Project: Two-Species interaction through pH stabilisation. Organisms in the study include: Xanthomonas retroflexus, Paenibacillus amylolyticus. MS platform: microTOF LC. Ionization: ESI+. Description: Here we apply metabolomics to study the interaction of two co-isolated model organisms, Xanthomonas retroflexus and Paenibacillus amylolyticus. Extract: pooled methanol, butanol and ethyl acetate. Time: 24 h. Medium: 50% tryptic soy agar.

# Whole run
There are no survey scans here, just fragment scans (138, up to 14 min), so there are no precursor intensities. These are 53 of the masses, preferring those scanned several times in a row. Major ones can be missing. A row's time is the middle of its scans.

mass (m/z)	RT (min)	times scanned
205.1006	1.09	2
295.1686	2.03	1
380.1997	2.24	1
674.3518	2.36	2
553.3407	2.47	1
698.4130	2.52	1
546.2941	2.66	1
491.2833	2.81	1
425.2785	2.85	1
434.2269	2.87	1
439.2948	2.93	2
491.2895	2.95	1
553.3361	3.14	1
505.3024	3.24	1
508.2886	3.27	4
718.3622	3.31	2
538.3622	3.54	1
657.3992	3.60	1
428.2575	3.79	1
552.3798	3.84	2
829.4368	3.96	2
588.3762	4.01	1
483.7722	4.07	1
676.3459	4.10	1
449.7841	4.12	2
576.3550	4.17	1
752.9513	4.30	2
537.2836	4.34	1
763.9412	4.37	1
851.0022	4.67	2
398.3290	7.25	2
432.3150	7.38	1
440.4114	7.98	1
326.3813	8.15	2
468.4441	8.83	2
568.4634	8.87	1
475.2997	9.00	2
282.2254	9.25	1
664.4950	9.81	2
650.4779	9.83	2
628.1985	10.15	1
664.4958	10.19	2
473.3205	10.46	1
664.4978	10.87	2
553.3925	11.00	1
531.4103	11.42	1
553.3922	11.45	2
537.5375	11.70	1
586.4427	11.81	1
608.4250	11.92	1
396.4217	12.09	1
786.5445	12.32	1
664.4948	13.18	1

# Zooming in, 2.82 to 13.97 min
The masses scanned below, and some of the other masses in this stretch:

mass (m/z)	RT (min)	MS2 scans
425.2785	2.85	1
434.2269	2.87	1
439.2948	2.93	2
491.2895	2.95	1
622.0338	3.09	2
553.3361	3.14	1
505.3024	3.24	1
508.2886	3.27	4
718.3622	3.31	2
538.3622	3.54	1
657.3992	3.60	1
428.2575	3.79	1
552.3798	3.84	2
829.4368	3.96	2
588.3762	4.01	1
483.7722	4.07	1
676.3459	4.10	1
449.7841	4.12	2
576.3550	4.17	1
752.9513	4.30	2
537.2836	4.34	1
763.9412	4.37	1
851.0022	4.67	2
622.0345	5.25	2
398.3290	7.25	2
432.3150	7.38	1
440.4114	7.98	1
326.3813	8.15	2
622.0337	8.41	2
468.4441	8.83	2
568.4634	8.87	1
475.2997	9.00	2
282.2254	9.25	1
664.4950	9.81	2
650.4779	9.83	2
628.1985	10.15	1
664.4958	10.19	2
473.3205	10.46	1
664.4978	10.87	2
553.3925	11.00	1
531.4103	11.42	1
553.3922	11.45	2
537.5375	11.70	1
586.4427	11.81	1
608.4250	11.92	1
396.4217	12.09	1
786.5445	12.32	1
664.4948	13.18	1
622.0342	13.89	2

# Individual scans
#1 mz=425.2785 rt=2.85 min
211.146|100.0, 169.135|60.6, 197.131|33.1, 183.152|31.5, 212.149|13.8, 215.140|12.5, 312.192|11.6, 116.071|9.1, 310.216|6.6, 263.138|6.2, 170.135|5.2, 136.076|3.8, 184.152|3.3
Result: Likely formula C21H36N4O5 ([M+H]+, ion C21H37N4O5+). This scan alone may not settle the call. Estimated probability 0.79.
Assigned peaks:
- 116.071 C5H10NO2+
- 169.135 C9H17N2O+
- 183.152 C10H19N2O+
- 197.131 C10H17N2O2+
- 211.146 C11H19N2O2+
- 215.140 C10H19N2O3+
- 310.216 C16H28N3O3+ loss of C5H9NO2
- 312.192 C15H26N3O4+ loss of C6H11NO
Possible structures for C21H36N4O5 [M+H]+ (probability):
- CC(C)CC(N)C(=O)N1CCCC1C(=O)NC(C(=O)N1CCCC1C(=O)O)C(C)C (in silico): 0.10
- CCC(C)C(N)C(=O)N1CCCC1C(=O)NC(C(=O)N1CCCC1C(=O)O)C(C)C (in silico): 0.03
- other: 0.87

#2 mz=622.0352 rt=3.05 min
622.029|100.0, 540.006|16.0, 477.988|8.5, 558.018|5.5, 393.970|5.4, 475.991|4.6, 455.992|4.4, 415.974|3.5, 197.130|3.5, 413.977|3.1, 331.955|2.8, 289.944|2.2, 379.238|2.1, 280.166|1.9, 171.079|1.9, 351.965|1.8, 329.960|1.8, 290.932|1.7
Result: Likely inorganic or metal-containing ion. This scan alone may not settle the call. Estimated probability 0.75.

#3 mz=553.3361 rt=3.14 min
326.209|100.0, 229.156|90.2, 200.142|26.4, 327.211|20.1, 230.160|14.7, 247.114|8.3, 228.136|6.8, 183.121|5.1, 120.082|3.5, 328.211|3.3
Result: [M+H]+ of C26H44N6O7; a weak lead is CCC(C)C(NC(=O)C(N)CC(N)=O)C(=O)N1CCCC1C(=O)N1CCCC1C(=O)NC(CC(C)C)C(=O)O or something close to it. Estimated probability 0.51. Likely class: Polypeptides. This scan alone may not settle the call.
Assigned peaks:
- 228.136 C10H18N3O3+
- 229.156 C11H21N2O3+
Possible structures for C26H44N6O7 [M+H]+ (probability):
- CCC(C)C(NC(=O)C(N)CC(N)=O)C(=O)N1CCCC1C(=O)N1CCCC1C(=O)NC(CC(C)C)C(=O)O: 0.29
- CCC(C)C(NC(=O)C1CCCN1C(=O)C1CCCN1C(=O)C(NC(=O)C(N)CC(N)=O)C(C)CC)C(=O)O (in silico): 0.04
- other: 0.67

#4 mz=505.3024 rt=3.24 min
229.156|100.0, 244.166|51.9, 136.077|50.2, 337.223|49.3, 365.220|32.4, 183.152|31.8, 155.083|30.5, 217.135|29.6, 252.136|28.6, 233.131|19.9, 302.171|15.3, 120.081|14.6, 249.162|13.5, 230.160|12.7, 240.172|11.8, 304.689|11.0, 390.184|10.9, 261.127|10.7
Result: Likely formula C26H40N4O6 ([M+H]+, ion C26H41N4O6+). Estimated probability 0.83.
Assigned peaks:
- 120.081 C8H10N+
- 136.077 C8H10NO+
- 155.083 C7H11N2O2+
- 183.152 C10H19N2O+
- 217.135 C13H17N2O+
- 229.156 C11H21N2O3+
- 233.131 C13H17N2O2+
- 240.172 C12H22N3O2+
- 244.166 C11H22N3O3+
- 249.162 C14H21N2O2+
- 252.136 C12H18N3O3+
- 302.171 C13H24N3O5+
- 337.223 C17H29N4O3+ loss of C9H12O3
- 365.220 C18H29N4O4+ loss of C8H12O2

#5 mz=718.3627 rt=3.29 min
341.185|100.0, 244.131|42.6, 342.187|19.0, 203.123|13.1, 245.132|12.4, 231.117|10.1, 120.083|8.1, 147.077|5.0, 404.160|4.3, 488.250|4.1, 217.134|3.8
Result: Tentative composition C34H52N7O8S+. Estimated probability 0.58.
Assigned peaks:
- 120.083 C8H10N+
- 147.077 C5H11N2O3+
- 203.123 C9H19N2OS+

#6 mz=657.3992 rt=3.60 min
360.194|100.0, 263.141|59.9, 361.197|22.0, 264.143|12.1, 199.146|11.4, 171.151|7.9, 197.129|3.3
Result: Likely CC(C)C(N)C(=O)NC(C(=O)NC(C(=O)N1CCCC1C(=O)N1CCCC1C(=O)NC(Cc1ccccc1)C(=O)O)C(C)C)C(C)C or a close isomer (C34H52N6O7, [M+H]+). Estimated probability 0.72. Likely class: Polypeptides.
Assigned peaks:
- 171.151 C9H19N2O+
- 199.146 C10H19N2O2+
- 263.141 C14H19N2O3+

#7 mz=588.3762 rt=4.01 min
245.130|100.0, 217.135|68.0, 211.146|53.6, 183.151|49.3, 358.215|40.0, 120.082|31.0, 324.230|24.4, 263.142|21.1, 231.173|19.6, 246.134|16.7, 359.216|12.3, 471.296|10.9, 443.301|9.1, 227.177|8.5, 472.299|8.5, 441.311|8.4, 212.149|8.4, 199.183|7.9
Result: Likely formula C31H49N5O6 ([M+H]+, ion C31H50N5O6+). Estimated probability 0.99. Likely class: Polypeptides.
Assigned peaks:
- 120.082 C8H10N+
- 183.151 C10H19N2O+
- 199.183 C11H23N2O+
- 211.146 C11H19N2O2+
- 217.135 C13H17N2O+
- 227.177 C12H23N2O2+
- 231.173 C11H23N2O3+
- 245.130 C14H17N2O2+
- 358.215 C20H28N3O3+
- 471.296 C26H39N4O4+ loss of C5H11NO2
Possible structures for C31H49N5O6 [M+H]+ (probability):
- CCC(C)C(NC(=O)C(NC(=O)C1CCCN1C(=O)C(N)Cc1ccccc1)C(C)CC)C(=O)NC(C(=O)O)C(C)C: 0.15
- CCC(C)C(NC(=O)C1CCCN1C(=O)C(N)Cc1ccccc1)C(=O)NC(CC(C)C)C(=O)NC(C(=O)O)C(C)C: 0.04
- other: 0.81

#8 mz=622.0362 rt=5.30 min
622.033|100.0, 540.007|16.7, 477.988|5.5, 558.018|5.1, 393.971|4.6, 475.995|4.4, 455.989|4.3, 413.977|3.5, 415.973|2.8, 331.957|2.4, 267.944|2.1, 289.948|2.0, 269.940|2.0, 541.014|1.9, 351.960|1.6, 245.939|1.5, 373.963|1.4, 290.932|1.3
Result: Likely inorganic or metal-containing ion. This scan alone may not settle the call. Estimated probability 0.77.

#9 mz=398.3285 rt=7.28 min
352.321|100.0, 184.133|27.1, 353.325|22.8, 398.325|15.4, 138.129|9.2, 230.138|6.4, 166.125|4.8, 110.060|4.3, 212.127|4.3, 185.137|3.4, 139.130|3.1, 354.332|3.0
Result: Tentative composition C23H44NO4+. Estimated probability 0.75.
Assigned peaks:
- 110.060 C6H8NO+
- 138.129 C9H16N+
- 166.125 C10H16NO+
- 184.133 C10H18NO2+
- 212.127 C11H18NO3+ loss of C12H26O
- 230.138 C11H20NO4+ loss of C12H24
- 352.321 C22H42NO2+ loss of CH2O2
- 398.325 C23H44NO4+ precursor

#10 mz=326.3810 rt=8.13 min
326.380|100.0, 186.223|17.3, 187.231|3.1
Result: Likely Didecyl-dimethylammonium, CCCCCCCCCC[N+](C)(C)CCCCCCCCCC or a close isomer (C22H48N, [M]+). This scan alone may not settle the call. Estimated probability 0.83.
Assigned peaks:
- 186.223 C12H28N+ loss of C10H20
- 326.380 C22H48N+ precursor

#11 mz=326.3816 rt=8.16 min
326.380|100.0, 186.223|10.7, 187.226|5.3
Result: Likely Didecyl-dimethylammonium, CCCCCCCCCC[N+](C)(C)CCCCCCCCCC or a close isomer (C22H48N, [M]+). This scan alone may not settle the call. Estimated probability 0.80.
Assigned peaks:
- 186.223 C12H28N+ loss of C10H20
- 326.380 C22H48N+ precursor

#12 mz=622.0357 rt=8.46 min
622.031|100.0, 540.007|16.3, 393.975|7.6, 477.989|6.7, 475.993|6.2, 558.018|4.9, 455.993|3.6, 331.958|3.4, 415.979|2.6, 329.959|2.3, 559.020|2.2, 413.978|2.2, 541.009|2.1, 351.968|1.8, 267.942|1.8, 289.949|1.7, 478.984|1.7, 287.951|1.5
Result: Likely inorganic or metal-containing ion. This scan alone may not settle the call. Estimated probability 0.67.

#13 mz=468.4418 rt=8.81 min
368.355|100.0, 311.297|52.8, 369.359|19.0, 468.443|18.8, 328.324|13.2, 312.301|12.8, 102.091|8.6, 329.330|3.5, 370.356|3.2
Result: [M+H]+ of C29H57NO3; a weak lead is CCCCCCCCCCCCCCCCCC(=O)OCCN1C(C)(C)CC(O)CC1(C)C or something close to it. Estimated probability 0.69.
Assigned peaks:
- 102.091 C5H12NO+
- 311.297 C20H39O2+ loss of C9H19NO
- 328.324 C20H42NO2+ loss of C9H16O
- 368.355 C23H46NO2+ loss of C6H12O
- 468.443 C29H58NO3+ precursor

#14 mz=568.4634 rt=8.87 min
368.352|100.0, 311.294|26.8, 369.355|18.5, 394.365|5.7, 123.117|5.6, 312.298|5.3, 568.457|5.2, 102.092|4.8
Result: Likely formula C33H61NO6 ([M+H]+, ion C33H62NO6+). Estimated probability 0.88.
Assigned peaks:
- 102.092 C5H12NO+
- 123.117 C9H15+
- 311.294 C20H39O2+
- 368.352 C23H46NO2+
- 394.365 C25H48NO2+ loss of C8H14O4
- 568.457 C33H62NO6+ precursor
Possible structures for C33H61NO6 [M+H]+ (probability):
- CCCCCCCCCCCCCCCCCC(=O)OCCN1C(C)(C)CC(OC(=O)CCC(=O)O)CC1(C)C (in silico): 0.22
- other: 0.78

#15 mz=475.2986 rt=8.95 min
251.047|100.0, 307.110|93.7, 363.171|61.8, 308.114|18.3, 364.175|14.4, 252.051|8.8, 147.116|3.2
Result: Likely formula C28H43O4P ([M+H]+, ion C28H44O4P+). Estimated probability 0.90. Likely class: Organic phosphoric acids and derivatives.
Assigned peaks:
- 251.047 C12H12O4P+
- 307.110 C16H20O4P+ loss of C12H24
- 363.171 C20H28O4P+ loss of C8H16

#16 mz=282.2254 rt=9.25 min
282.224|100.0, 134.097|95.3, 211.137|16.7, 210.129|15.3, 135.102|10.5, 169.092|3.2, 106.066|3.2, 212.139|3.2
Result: Tentative composition C17H32NS+. Estimated probability 0.58.
Assigned peaks:
- 134.097 C9H12N+
- 282.224 C17H32NS+ precursor

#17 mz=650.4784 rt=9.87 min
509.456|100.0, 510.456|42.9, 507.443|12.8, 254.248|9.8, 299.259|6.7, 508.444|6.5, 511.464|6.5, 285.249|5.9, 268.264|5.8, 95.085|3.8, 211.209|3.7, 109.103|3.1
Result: Likely formula C34H68NO8P ([M+H]+, ion C34H69NO8P+). This scan alone may not settle the call. Estimated probability 0.79.
Assigned peaks:
- 254.248 C16H32NO+
- 268.264 C17H34NO+
- 299.259 C18H35O3+
- 507.443 C32H59O4+
- 509.456 C32H61O4+ loss of C2H8NO4P

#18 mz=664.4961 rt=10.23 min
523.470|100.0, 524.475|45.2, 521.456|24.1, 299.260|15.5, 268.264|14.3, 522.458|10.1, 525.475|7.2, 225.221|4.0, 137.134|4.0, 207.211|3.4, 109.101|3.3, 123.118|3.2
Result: A weak lead: PE 30:0, C35H70NO8P, [M+H]+. This scan alone may not settle the call. Estimated probability 0.57.
Assigned peaks:
- 225.221 C15H29O+
- 268.264 C17H34NO+
- 299.260 C18H35O3+

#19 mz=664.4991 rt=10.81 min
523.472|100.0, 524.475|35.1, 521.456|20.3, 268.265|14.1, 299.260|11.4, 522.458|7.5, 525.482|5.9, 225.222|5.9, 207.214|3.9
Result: Tentative composition C35H71NO8P+. This scan alone may not settle the call. Estimated probability 0.61.
Assigned peaks:
- 225.222 C15H29O+
- 268.265 C17H34NO+
- 299.260 C18H35O3+
- 523.472 C33H63O4+ loss of C2H8NO4P

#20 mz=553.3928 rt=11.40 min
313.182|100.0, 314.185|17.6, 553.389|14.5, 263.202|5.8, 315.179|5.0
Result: Likely formula C30H58O5S ([M+Na]+, ion C30H58NaO5S+). Estimated probability 0.71.
Possible structures for C30H58O5S [M+Na]+ (probability):
- Didodecyl 3,3'-sulphinylbispropionate, CCCCCCCCCCCCOC(=O)CC[S+]([O-])CCC(=O)OCCCCCCCCCCCC: 0.37
- other: 0.63

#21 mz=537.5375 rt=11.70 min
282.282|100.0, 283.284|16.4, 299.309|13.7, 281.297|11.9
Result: Likely N-[2-(hexadecanoylamino)ethyl]hexadecanamide, CCCCCCCCCCCCCCCC(=O)NCCNC(=O)CCCCCCCCCCCCCCC or a close isomer (C34H68N2O2, [M+H]+). Estimated probability 0.72. Likely class: Fatty Acyls.
Assigned peaks:
- 281.297 C18H37N2+
- 282.282 C18H36NO+
- 299.309 C18H39N2O+

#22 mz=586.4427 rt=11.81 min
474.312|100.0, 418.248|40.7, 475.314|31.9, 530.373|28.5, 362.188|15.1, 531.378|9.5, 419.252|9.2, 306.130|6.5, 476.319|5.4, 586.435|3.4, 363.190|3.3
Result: Likely formula C36H60NO3P ([M+H]+, ion C36H61NO3P+). Estimated probability 0.76. Likely class: Benzene and substituted derivatives. This scan alone may not settle the call.
Assigned peaks:
- 362.188 C20H29NO3P+
- 418.248 C24H37NO3P+ loss of C12H24
- 474.312 C28H45NO3P+ loss of C8H16
- 530.373 C32H53NO3P+ loss of C4H8
- 586.435 C36H61NO3P+ precursor

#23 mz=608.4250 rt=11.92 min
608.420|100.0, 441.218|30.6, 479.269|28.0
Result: Tentative composition C36H60NNaO3P+. Another ion of the same compound would help confirm this.

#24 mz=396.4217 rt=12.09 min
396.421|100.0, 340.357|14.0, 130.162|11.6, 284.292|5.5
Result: Likely formula C26H53NO ([M+H]+, ion C26H54NO+).

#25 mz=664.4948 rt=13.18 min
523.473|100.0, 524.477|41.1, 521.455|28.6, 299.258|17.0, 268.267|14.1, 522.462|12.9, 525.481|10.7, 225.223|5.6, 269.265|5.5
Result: Likely formula C35H70NO8P ([M+H]+, ion C35H71NO8P+). This scan alone may not settle the call. Estimated probability 0.71.
Assigned peaks:
- 225.223 C15H29O+
- 268.267 C17H34NO+
- 299.258 C18H35O3+
- 522.462 C29H65NO4P+ loss of C6H6O4
- 523.473 C33H63O4+ loss of C2H8NO4P

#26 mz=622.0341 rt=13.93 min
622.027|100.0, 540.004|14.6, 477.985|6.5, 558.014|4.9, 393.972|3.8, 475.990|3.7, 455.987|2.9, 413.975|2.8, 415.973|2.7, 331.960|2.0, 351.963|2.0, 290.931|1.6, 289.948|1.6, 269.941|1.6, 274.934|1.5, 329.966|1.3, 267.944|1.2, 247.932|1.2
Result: Likely inorganic or metal-containing ion. This scan alone may not settle the call. Estimated probability 0.78.

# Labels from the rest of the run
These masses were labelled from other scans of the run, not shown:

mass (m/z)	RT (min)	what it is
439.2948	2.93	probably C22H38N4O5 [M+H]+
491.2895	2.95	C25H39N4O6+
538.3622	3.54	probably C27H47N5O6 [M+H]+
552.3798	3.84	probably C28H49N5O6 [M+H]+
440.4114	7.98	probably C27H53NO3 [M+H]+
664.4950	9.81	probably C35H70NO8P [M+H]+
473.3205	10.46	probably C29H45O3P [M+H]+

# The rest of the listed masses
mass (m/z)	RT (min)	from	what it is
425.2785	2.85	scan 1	probably C21H36N4O5 [M+H]+
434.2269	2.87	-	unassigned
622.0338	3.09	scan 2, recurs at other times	probably an inorganic or metal-containing ion (perhaps background, or a peak's tail)
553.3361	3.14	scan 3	tentatively CCC(C)C(NC(=O)C(N)CC(N)=O)C(=O)N1CCCC1C(=O)N1CCCC1C(=O)NC(CC(C)C)C(=O)O or an isomer, C26H44N6O7 [M+H]+
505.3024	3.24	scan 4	probably C26H40N4O6 [M+H]+
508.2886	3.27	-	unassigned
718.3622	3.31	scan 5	tentatively C34H52N7O8S+
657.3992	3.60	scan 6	likely CC(C)C(N)C(=O)NC(C(=O)NC(C(=O)N1CCCC1C(=O)N1CCCC1C(=O)NC(Cc1ccccc1)C(=O)O)C(C)C)C(C)C or an isomer, C34H52N6O7 [M+H]+
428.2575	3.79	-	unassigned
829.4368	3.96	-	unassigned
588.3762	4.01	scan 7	probably C31H49N5O6 [M+H]+
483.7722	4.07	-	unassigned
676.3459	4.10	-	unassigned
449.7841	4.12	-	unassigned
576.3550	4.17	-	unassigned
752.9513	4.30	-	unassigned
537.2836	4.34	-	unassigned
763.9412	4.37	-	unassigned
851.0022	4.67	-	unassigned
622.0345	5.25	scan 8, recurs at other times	probably an inorganic or metal-containing ion (perhaps background, or a peak's tail)
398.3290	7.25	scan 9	tentatively C23H44NO4+
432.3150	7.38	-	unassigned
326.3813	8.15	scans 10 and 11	likely Didecyl-dimethylammonium or an isomer, C22H48N [M]+, usually a lab contaminant
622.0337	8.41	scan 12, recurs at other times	probably an inorganic or metal-containing ion (perhaps background, or a peak's tail)
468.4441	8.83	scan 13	tentatively CCCCCCCCCCCCCCCCCC(=O)OCCN1C(C)(C)CC(O)CC1(C)C or an isomer, C29H57NO3 [M+H]+, usually a lab contaminant
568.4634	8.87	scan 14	probably C33H61NO6 [M+H]+
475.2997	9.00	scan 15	probably C28H43O4P [M+H]+
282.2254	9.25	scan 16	tentatively C17H32NS+
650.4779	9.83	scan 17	probably C34H68NO8P [M+H]+
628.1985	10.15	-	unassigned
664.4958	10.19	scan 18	tentatively PE 30:0, C35H70NO8P [M+H]+
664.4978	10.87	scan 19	tentatively C35H71NO8P+
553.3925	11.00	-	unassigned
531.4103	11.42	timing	probably [M+H]+ of the molecule that gives 553.3922 (C30H58O5S)
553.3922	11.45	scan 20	probably C30H58O5S [M+Na]+
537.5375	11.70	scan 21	likely N-[2-(hexadecanoylamino)ethyl]hexadecanamide or an isomer, C34H68N2O2 [M+H]+, usually a lab contaminant
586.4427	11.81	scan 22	probably C36H60NO3P [M+H]+
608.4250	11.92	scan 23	tentatively C36H60NNaO3P+
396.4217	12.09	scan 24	probably C26H53NO [M+H]+
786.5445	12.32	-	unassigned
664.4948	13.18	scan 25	probably C35H70NO8P [M+H]+
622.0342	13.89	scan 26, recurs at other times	probably an inorganic or metal-containing ion (perhaps background, or a peak's tail)

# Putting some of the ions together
- At 11.45 min, 2 masses probably come from one molecule, C30H58O5S: 553.3922 [M+Na]+ and 531.4103 [M+H]+.